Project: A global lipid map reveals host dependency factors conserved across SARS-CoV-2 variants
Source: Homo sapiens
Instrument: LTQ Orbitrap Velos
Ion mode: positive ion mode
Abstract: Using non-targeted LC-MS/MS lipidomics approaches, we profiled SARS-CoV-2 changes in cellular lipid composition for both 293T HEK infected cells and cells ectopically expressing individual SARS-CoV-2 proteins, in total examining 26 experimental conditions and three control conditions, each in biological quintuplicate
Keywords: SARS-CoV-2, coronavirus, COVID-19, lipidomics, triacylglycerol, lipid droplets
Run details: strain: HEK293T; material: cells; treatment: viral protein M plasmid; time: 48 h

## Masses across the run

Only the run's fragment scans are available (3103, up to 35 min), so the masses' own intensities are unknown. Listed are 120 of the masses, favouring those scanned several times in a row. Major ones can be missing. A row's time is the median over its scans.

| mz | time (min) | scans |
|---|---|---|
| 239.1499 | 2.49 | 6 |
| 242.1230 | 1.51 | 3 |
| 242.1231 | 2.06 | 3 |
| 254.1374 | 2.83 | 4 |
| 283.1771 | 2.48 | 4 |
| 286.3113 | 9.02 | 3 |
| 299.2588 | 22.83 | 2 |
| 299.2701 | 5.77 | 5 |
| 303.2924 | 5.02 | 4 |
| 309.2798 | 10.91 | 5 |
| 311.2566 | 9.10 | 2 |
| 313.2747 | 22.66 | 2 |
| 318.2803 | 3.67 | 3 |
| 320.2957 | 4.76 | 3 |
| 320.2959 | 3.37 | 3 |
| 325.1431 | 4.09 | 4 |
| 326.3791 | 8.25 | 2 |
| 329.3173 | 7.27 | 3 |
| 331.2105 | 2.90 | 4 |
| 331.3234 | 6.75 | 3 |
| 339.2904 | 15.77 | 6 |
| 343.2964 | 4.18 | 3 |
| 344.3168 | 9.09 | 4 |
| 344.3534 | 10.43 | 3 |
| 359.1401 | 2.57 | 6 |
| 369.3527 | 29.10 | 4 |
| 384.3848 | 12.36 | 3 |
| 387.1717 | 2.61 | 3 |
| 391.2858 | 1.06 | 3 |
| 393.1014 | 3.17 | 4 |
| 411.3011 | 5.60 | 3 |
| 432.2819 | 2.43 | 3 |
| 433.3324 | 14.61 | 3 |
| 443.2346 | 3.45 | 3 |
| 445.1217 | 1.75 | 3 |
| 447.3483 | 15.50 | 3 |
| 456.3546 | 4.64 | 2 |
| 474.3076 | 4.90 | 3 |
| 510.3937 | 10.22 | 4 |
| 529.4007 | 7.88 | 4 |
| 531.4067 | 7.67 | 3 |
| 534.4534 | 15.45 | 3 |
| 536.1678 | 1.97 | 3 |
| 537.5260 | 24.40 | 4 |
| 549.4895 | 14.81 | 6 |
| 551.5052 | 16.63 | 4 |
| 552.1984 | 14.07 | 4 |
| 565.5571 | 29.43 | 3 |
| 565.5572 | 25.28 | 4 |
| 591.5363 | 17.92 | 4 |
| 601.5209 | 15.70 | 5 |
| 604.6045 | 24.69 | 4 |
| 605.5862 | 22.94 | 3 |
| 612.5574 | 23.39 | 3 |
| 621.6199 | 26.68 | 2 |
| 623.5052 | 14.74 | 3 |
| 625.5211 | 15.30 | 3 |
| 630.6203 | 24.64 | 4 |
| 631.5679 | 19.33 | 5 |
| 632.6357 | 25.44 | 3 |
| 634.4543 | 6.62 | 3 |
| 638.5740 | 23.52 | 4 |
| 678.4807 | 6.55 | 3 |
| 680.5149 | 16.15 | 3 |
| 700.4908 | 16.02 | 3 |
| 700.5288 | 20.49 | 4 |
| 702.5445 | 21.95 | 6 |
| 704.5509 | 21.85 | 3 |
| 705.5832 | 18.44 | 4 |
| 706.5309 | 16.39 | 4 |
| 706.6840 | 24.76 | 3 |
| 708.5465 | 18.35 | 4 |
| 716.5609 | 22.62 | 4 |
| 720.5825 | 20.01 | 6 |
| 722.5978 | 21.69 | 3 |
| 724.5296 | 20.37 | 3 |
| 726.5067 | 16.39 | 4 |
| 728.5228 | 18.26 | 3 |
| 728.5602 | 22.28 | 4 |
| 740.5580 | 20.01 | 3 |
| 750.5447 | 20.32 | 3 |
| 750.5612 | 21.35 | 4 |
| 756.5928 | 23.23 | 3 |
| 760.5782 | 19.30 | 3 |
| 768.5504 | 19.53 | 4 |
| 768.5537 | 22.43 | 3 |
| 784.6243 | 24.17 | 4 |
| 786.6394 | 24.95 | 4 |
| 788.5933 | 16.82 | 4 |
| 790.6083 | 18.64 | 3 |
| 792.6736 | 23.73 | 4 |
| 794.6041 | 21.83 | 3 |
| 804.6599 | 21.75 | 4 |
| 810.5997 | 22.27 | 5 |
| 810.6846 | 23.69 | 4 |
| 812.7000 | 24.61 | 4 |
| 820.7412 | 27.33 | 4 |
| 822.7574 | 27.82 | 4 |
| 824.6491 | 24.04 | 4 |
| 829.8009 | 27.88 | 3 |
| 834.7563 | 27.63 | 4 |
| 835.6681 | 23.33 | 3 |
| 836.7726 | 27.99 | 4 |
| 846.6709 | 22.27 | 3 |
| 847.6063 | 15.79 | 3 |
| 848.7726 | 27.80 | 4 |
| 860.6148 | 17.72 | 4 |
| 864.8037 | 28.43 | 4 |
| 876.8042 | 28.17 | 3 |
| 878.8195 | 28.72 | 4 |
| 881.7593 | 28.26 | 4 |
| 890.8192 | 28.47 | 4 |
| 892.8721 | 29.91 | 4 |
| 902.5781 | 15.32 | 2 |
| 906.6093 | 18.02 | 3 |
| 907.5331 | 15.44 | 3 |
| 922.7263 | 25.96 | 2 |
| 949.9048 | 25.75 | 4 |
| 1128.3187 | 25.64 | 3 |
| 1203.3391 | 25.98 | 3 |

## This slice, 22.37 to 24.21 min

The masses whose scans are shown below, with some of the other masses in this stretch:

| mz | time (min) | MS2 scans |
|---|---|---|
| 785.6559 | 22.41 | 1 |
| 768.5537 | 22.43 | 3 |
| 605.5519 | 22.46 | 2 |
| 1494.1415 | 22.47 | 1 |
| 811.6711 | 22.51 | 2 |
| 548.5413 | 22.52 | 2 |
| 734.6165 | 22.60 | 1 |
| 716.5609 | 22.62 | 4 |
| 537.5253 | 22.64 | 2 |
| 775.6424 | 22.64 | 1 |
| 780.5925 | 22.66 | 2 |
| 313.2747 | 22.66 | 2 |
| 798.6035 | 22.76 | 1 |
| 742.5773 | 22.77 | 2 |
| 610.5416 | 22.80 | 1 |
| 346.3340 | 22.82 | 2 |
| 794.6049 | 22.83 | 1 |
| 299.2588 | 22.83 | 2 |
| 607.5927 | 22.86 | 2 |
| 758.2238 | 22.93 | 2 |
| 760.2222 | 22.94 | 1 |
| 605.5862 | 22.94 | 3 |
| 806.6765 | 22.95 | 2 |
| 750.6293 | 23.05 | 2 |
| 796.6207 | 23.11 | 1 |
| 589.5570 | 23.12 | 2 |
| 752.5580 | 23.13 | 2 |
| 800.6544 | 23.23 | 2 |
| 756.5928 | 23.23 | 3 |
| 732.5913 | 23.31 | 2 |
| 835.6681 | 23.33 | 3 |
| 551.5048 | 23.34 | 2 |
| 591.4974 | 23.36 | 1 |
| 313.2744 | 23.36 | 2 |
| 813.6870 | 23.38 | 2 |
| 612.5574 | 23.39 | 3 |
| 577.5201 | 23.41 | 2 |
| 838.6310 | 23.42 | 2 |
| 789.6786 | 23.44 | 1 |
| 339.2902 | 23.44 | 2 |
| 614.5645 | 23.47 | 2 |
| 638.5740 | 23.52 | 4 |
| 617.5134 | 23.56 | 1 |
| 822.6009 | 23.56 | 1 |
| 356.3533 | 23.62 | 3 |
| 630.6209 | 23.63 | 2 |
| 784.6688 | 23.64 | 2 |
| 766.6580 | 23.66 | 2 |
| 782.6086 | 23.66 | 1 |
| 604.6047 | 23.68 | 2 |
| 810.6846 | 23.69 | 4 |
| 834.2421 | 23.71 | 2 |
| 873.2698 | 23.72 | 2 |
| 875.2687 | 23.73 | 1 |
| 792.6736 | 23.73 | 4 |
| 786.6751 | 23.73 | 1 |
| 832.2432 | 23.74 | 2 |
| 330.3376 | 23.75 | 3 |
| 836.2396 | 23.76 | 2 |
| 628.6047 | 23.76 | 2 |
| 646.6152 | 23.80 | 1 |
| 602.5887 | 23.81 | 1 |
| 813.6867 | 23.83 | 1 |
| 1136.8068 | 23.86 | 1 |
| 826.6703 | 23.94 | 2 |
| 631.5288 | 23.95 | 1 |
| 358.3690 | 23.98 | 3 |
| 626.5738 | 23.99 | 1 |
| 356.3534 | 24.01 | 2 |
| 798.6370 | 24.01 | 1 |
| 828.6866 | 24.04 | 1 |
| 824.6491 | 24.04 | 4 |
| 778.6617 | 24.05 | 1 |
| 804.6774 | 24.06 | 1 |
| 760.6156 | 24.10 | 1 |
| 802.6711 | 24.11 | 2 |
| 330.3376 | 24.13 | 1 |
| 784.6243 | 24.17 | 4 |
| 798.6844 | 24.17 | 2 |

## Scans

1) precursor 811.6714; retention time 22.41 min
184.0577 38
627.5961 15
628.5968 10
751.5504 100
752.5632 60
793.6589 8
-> Ion formula probably C47H92N2O6P+. This scan alone may not settle the call. Much of the strong signal is not assigned to this ion.

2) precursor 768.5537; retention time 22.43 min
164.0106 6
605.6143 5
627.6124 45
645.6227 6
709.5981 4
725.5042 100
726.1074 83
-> Composition C41H80NNaO8P+; not identified further. This scan alone may not settle the call. Much of the strong signal is not assigned to this ion.

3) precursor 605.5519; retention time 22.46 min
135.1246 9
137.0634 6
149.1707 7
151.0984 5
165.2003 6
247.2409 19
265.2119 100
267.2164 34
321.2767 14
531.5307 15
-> Ion formula probably C39H73O4+. This scan alone may not settle the call. Much of the strong signal is not assigned to this ion.

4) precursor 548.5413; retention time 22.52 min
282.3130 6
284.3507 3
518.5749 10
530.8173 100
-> Composition C36H70NO2+; not identified further. This scan alone may not settle the call. Much of the strong signal is not assigned to this ion.

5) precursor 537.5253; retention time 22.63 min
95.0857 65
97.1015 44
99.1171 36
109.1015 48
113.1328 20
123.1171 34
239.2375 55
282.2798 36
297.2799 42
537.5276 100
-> Tentative formulas, best first: C35H69O3+ 0.85. The first would be C35H68O3 as [M+H]+. Under C35H69O3+: peaks explained: 297.2799 C19H37O2+, 239.2375 C16H31O+, 123.1171 C9H15+, 113.1328 C8H17+, 109.1015 C8H13+, 99.1171 C7H15+, 97.1015 C7H13+, 95.0857 C7H11+.

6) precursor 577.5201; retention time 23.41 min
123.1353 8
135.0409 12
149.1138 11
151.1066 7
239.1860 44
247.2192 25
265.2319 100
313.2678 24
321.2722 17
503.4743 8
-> Composition C37H69O4+; not identified further. This scan alone may not settle the call. Much of the strong signal is not assigned to this ion.

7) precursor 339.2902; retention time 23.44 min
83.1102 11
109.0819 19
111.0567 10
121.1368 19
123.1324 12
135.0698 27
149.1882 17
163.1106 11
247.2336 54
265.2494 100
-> Ion formula probably C21H39O3+. This scan alone may not settle the call. Much of the strong signal is not assigned to this ion.

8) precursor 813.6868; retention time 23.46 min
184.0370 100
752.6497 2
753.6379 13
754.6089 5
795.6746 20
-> A weak lead: SM 42:2;O2, C47H93N2O6P, [M+H]+. This scan alone may not settle the call.
Peaks:
  184.0370 C4H11NO5P+
  795.6746 C47H92N2O5P+

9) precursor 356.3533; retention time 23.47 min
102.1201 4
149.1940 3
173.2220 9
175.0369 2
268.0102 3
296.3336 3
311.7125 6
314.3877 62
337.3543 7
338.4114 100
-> Composition C22H46NO2+; not identified further. Much of the strong signal is not assigned to this ion.

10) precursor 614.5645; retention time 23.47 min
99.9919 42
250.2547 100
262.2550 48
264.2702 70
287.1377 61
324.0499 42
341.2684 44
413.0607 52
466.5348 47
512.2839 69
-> Ion formula probably C37H74NO5+. The selected precursor is its M+2 isotope peak.

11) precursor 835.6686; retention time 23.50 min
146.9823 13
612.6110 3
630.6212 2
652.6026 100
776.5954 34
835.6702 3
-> Comes out with scan 8, and the two masses fit one molecule, C47H93N2O6P, as [M+H]+ there and [M+Na]+ here. Lipid SM 42:2;O2 (C47H93N2O6P, [M+Na]+); chains and positions are not fixed.
Peaks:
  146.9823 C2H5NaO4P+
  652.6026 C42H79NNaO2+
  776.5954 C44H84NNaO6P+
  835.6702 precursor

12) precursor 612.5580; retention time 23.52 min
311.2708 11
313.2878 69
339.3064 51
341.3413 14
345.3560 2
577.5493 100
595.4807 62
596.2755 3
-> Ion formula probably C37H74NO5+. Much of the strong signal is not assigned to this ion.

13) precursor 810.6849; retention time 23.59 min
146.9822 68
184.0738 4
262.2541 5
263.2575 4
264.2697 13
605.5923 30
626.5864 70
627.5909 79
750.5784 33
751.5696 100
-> Ion formula probably C48H92NO8+.

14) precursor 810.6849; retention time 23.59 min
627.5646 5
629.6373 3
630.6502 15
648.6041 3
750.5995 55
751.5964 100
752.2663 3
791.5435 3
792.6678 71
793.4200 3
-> Ion formula probably C48H92NO8+.

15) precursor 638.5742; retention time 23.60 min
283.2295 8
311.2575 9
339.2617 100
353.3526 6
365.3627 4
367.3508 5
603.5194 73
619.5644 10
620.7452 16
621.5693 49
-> Composition C39H76NO5+; not identified further. This scan alone may not settle the call.

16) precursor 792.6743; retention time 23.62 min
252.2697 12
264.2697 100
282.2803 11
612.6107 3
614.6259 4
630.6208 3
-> Probably HexCer 42:2;O2, C48H91NO8, as [M+H-H2O]+.
Peaks:
  252.2697 C17H34N+
  264.2697 C18H34N+
  282.2803 C18H36NO+
  614.6259 C42H80NO+

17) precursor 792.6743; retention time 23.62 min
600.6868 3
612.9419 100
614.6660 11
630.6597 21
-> Composition C48H90NO7+; not identified further. This scan alone may not settle the call. Much of the strong signal is not assigned to this ion.

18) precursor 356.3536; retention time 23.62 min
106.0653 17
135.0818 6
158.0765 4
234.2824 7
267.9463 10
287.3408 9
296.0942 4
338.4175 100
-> Ion formula probably C22H46NO2+. Much of the strong signal is not assigned to this ion.

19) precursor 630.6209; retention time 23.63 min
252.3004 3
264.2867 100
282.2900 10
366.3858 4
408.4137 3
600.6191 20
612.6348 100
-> Composition C42H80NO2+; not identified further. This scan alone may not settle the call. Much of the strong signal is not assigned to this ion.

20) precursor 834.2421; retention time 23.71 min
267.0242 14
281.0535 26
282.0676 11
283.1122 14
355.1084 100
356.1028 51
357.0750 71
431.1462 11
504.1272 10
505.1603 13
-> Likely siloxane background ion. This scan alone may not settle the call.

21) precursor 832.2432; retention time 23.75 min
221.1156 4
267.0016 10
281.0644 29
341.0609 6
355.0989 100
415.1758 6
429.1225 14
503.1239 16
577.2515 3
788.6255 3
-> Likely siloxane background ion. This scan alone may not settle the call.

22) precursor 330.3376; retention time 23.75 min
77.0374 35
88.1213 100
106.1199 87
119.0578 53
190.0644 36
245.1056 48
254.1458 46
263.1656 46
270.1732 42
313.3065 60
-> Ion formula probably C20H44NO2+. Much of the strong signal is not assigned to this ion.

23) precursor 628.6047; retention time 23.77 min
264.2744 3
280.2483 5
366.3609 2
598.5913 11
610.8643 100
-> Composition C42H78NO2+; not identified further. This scan alone may not settle the call. Much of the strong signal is not assigned to this ion.

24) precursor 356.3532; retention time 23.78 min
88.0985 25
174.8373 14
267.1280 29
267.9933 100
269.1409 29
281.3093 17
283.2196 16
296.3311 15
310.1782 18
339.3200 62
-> C22H46NO2+; most likely C22H45NO2 as [M+H]+. No structure assigned. Much of the strong signal is not assigned to this ion.

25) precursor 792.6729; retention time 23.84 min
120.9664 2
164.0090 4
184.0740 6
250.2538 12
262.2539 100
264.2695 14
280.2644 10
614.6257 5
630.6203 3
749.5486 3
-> A weak lead: HexCer 42:2;O2, C48H91NO8, [M+H-H2O]+.
Peaks:
  250.2538 C17H32N+
  262.2539 C18H32N+
  264.2695 C18H34N+
  280.2644 C18H34NO+
  614.6257 C42H80NO+

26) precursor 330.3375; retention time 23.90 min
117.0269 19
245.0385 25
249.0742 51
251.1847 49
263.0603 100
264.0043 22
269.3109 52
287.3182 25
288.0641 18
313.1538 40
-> Ion formula probably C20H44NO2+. Much of the strong signal is not assigned to this ion.

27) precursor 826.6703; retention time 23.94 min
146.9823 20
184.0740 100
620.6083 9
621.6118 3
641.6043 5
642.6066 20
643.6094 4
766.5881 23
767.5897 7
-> C48H93NO7P+; most likely C48H92NO7P as [M+H]+. No structure assigned. Class: Glycerophospholipids.
Peaks:
  184.0740 C5H15NO4P+
  641.6043 C47H77+
  766.5881 C45H83O7P+•

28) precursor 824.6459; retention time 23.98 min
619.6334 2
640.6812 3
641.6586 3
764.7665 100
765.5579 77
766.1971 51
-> Ion formula probably C46H90NNaO7P+. The selected precursor is its M+2 isotope peak.

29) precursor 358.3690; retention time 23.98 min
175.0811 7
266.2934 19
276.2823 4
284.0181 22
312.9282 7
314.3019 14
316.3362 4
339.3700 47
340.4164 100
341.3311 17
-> Composition C22H48NO2+; not identified further.

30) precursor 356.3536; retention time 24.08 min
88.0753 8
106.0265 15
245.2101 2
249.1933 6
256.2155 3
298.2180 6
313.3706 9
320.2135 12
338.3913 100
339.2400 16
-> Ion formula probably C22H46NO2+. Much of the strong signal is not assigned to this ion.

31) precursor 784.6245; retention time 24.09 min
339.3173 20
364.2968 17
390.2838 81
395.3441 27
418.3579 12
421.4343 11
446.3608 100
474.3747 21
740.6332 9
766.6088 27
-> Ion formula probably C45H87NO7P+. This scan alone may not settle the call.

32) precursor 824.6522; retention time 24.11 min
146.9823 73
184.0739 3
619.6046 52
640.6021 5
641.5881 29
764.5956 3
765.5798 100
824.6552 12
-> Ion formula probably C46H92NNaO7P+. Class: Glycerophospholipids.
Peaks:
  146.9823 C2H5NaO4P+
  619.6046 C41H79O3+
  640.6021 C41H79NNaO2+
  765.5798 C43H83NaO7P+
  824.6552 precursor

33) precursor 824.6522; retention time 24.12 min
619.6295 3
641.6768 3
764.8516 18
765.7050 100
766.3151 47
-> Ion formula probably C46H92NNaO7P+. Another ion of the same compound would help confirm this. Much of the strong signal is not assigned to this ion.

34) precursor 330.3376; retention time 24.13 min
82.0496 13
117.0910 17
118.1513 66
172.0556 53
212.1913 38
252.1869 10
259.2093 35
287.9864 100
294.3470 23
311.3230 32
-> Ion formula probably C20H44NO2+. Much of the strong signal is not assigned to this ion.

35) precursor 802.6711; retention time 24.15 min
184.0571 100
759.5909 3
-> Ion formula probably C46H93NO7P+. This scan alone may not settle the call.

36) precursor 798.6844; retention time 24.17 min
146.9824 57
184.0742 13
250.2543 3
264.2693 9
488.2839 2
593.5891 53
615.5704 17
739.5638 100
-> Ion formula probably C47H92NO8+. This scan alone may not settle the call.

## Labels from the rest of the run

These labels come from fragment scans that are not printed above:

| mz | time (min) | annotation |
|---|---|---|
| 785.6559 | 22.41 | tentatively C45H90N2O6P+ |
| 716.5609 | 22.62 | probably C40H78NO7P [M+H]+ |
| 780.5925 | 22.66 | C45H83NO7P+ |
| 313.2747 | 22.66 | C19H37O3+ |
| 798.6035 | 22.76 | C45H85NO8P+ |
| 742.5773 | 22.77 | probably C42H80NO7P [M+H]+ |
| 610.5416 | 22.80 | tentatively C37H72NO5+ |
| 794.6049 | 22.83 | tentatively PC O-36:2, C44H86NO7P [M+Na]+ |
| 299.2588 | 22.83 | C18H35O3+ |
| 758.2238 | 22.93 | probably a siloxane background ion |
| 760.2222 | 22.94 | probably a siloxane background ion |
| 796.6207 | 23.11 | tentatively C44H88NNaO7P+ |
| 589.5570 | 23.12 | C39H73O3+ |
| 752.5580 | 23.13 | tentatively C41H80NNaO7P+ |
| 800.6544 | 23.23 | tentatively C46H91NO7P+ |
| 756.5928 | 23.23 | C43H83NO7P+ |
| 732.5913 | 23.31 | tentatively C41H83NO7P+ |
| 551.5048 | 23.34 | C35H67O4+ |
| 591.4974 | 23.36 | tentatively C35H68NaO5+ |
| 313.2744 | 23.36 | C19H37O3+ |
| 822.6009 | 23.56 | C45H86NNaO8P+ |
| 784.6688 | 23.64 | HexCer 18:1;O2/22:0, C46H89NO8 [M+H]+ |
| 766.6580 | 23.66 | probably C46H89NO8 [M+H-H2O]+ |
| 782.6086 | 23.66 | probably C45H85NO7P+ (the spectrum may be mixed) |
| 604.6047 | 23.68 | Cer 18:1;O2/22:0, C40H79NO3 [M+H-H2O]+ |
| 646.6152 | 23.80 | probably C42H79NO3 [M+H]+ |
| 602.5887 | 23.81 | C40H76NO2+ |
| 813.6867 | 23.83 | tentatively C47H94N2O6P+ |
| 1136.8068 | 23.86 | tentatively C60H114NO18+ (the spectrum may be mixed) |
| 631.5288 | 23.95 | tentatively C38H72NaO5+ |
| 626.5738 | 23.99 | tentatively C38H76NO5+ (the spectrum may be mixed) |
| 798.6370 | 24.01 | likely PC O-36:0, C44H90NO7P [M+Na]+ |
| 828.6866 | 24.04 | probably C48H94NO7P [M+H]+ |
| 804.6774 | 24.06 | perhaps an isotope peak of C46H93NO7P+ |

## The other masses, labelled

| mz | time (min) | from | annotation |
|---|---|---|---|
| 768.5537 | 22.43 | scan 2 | probably C41H80NNaO8P+ (the spectrum may be mixed) |
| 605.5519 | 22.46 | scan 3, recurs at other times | tentatively C39H73O4+ (the spectrum may be mixed) (perhaps background, or a peak's tail) |
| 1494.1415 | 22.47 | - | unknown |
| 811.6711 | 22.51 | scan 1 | tentatively C47H92N2O6P+ (the spectrum may be mixed) |
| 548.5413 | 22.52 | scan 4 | probably C36H70NO2+ (the spectrum may be mixed) |
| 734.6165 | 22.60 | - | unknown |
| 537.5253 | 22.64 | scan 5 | unknown |
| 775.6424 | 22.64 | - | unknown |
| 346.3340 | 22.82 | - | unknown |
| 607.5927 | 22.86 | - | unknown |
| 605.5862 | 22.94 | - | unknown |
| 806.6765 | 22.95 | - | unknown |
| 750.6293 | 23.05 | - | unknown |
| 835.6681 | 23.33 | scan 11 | SM 42:2;O2, C47H93N2O6P [M+Na]+ |
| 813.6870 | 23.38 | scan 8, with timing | probably [M+H]+ of the molecule that gives 835.6681 (SM 42:2;O2) |
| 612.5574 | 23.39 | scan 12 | tentatively C37H74NO5+ (the spectrum may be mixed) |
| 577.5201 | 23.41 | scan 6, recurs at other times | probably C37H69O4+ (the spectrum may be mixed) (perhaps background, or a peak's tail) |
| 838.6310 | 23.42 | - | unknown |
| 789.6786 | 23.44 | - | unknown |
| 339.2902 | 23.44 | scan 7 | tentatively C21H39O3+ (the spectrum may be mixed) |
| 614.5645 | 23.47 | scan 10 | perhaps an isotope peak of C37H74NO5+ |
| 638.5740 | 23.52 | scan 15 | probably C39H76NO5+ |
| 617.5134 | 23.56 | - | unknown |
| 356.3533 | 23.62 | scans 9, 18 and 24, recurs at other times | probably C22H45NO2 [M+H]+ (the spectrum may be mixed) (perhaps background, or a peak's tail) |
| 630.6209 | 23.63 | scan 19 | probably C42H80NO2+ (the spectrum may be mixed) |
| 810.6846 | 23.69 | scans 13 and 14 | tentatively C48H92NO8+ |
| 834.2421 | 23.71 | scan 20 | probably a siloxane background ion |
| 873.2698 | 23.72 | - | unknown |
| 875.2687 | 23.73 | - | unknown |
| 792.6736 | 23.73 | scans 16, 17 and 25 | likely HexCer 42:2;O2, C48H91NO8 [M+H-H2O]+ |
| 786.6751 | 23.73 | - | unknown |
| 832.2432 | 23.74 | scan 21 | probably a siloxane background ion |
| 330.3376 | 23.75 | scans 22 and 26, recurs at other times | tentatively C20H44NO2+ (the spectrum may be mixed) (perhaps background, or a peak's tail) |
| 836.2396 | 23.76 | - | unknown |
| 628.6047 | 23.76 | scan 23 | probably C42H78NO2+ (the spectrum may be mixed) |
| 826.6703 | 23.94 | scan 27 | probably C48H92NO7P [M+H]+ |
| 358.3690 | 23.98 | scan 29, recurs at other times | probably C22H48NO2+ (perhaps background, or a peak's tail) |
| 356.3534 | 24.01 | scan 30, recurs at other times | tentatively C22H46NO2+ (the spectrum may be mixed) (perhaps background, or a peak's tail) |
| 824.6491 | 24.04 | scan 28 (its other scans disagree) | perhaps an isotope peak of C46H90NNaO7P+ |
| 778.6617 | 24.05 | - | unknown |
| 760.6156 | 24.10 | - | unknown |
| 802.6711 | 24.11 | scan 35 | tentatively C46H93NO7P+ |
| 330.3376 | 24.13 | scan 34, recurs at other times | tentatively C20H44NO2+ (the spectrum may be mixed) (perhaps background, or a peak's tail) |
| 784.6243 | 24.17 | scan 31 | tentatively C45H87NO7P+ |
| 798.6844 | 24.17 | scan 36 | tentatively C47H92NO8+ |

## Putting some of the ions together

- At 23.33 min, 2 masses probably come from one molecule, SM 42:2;O2 (C47H93N2O6P): 835.6681 [M+Na]+ and 813.6870 [M+H]+.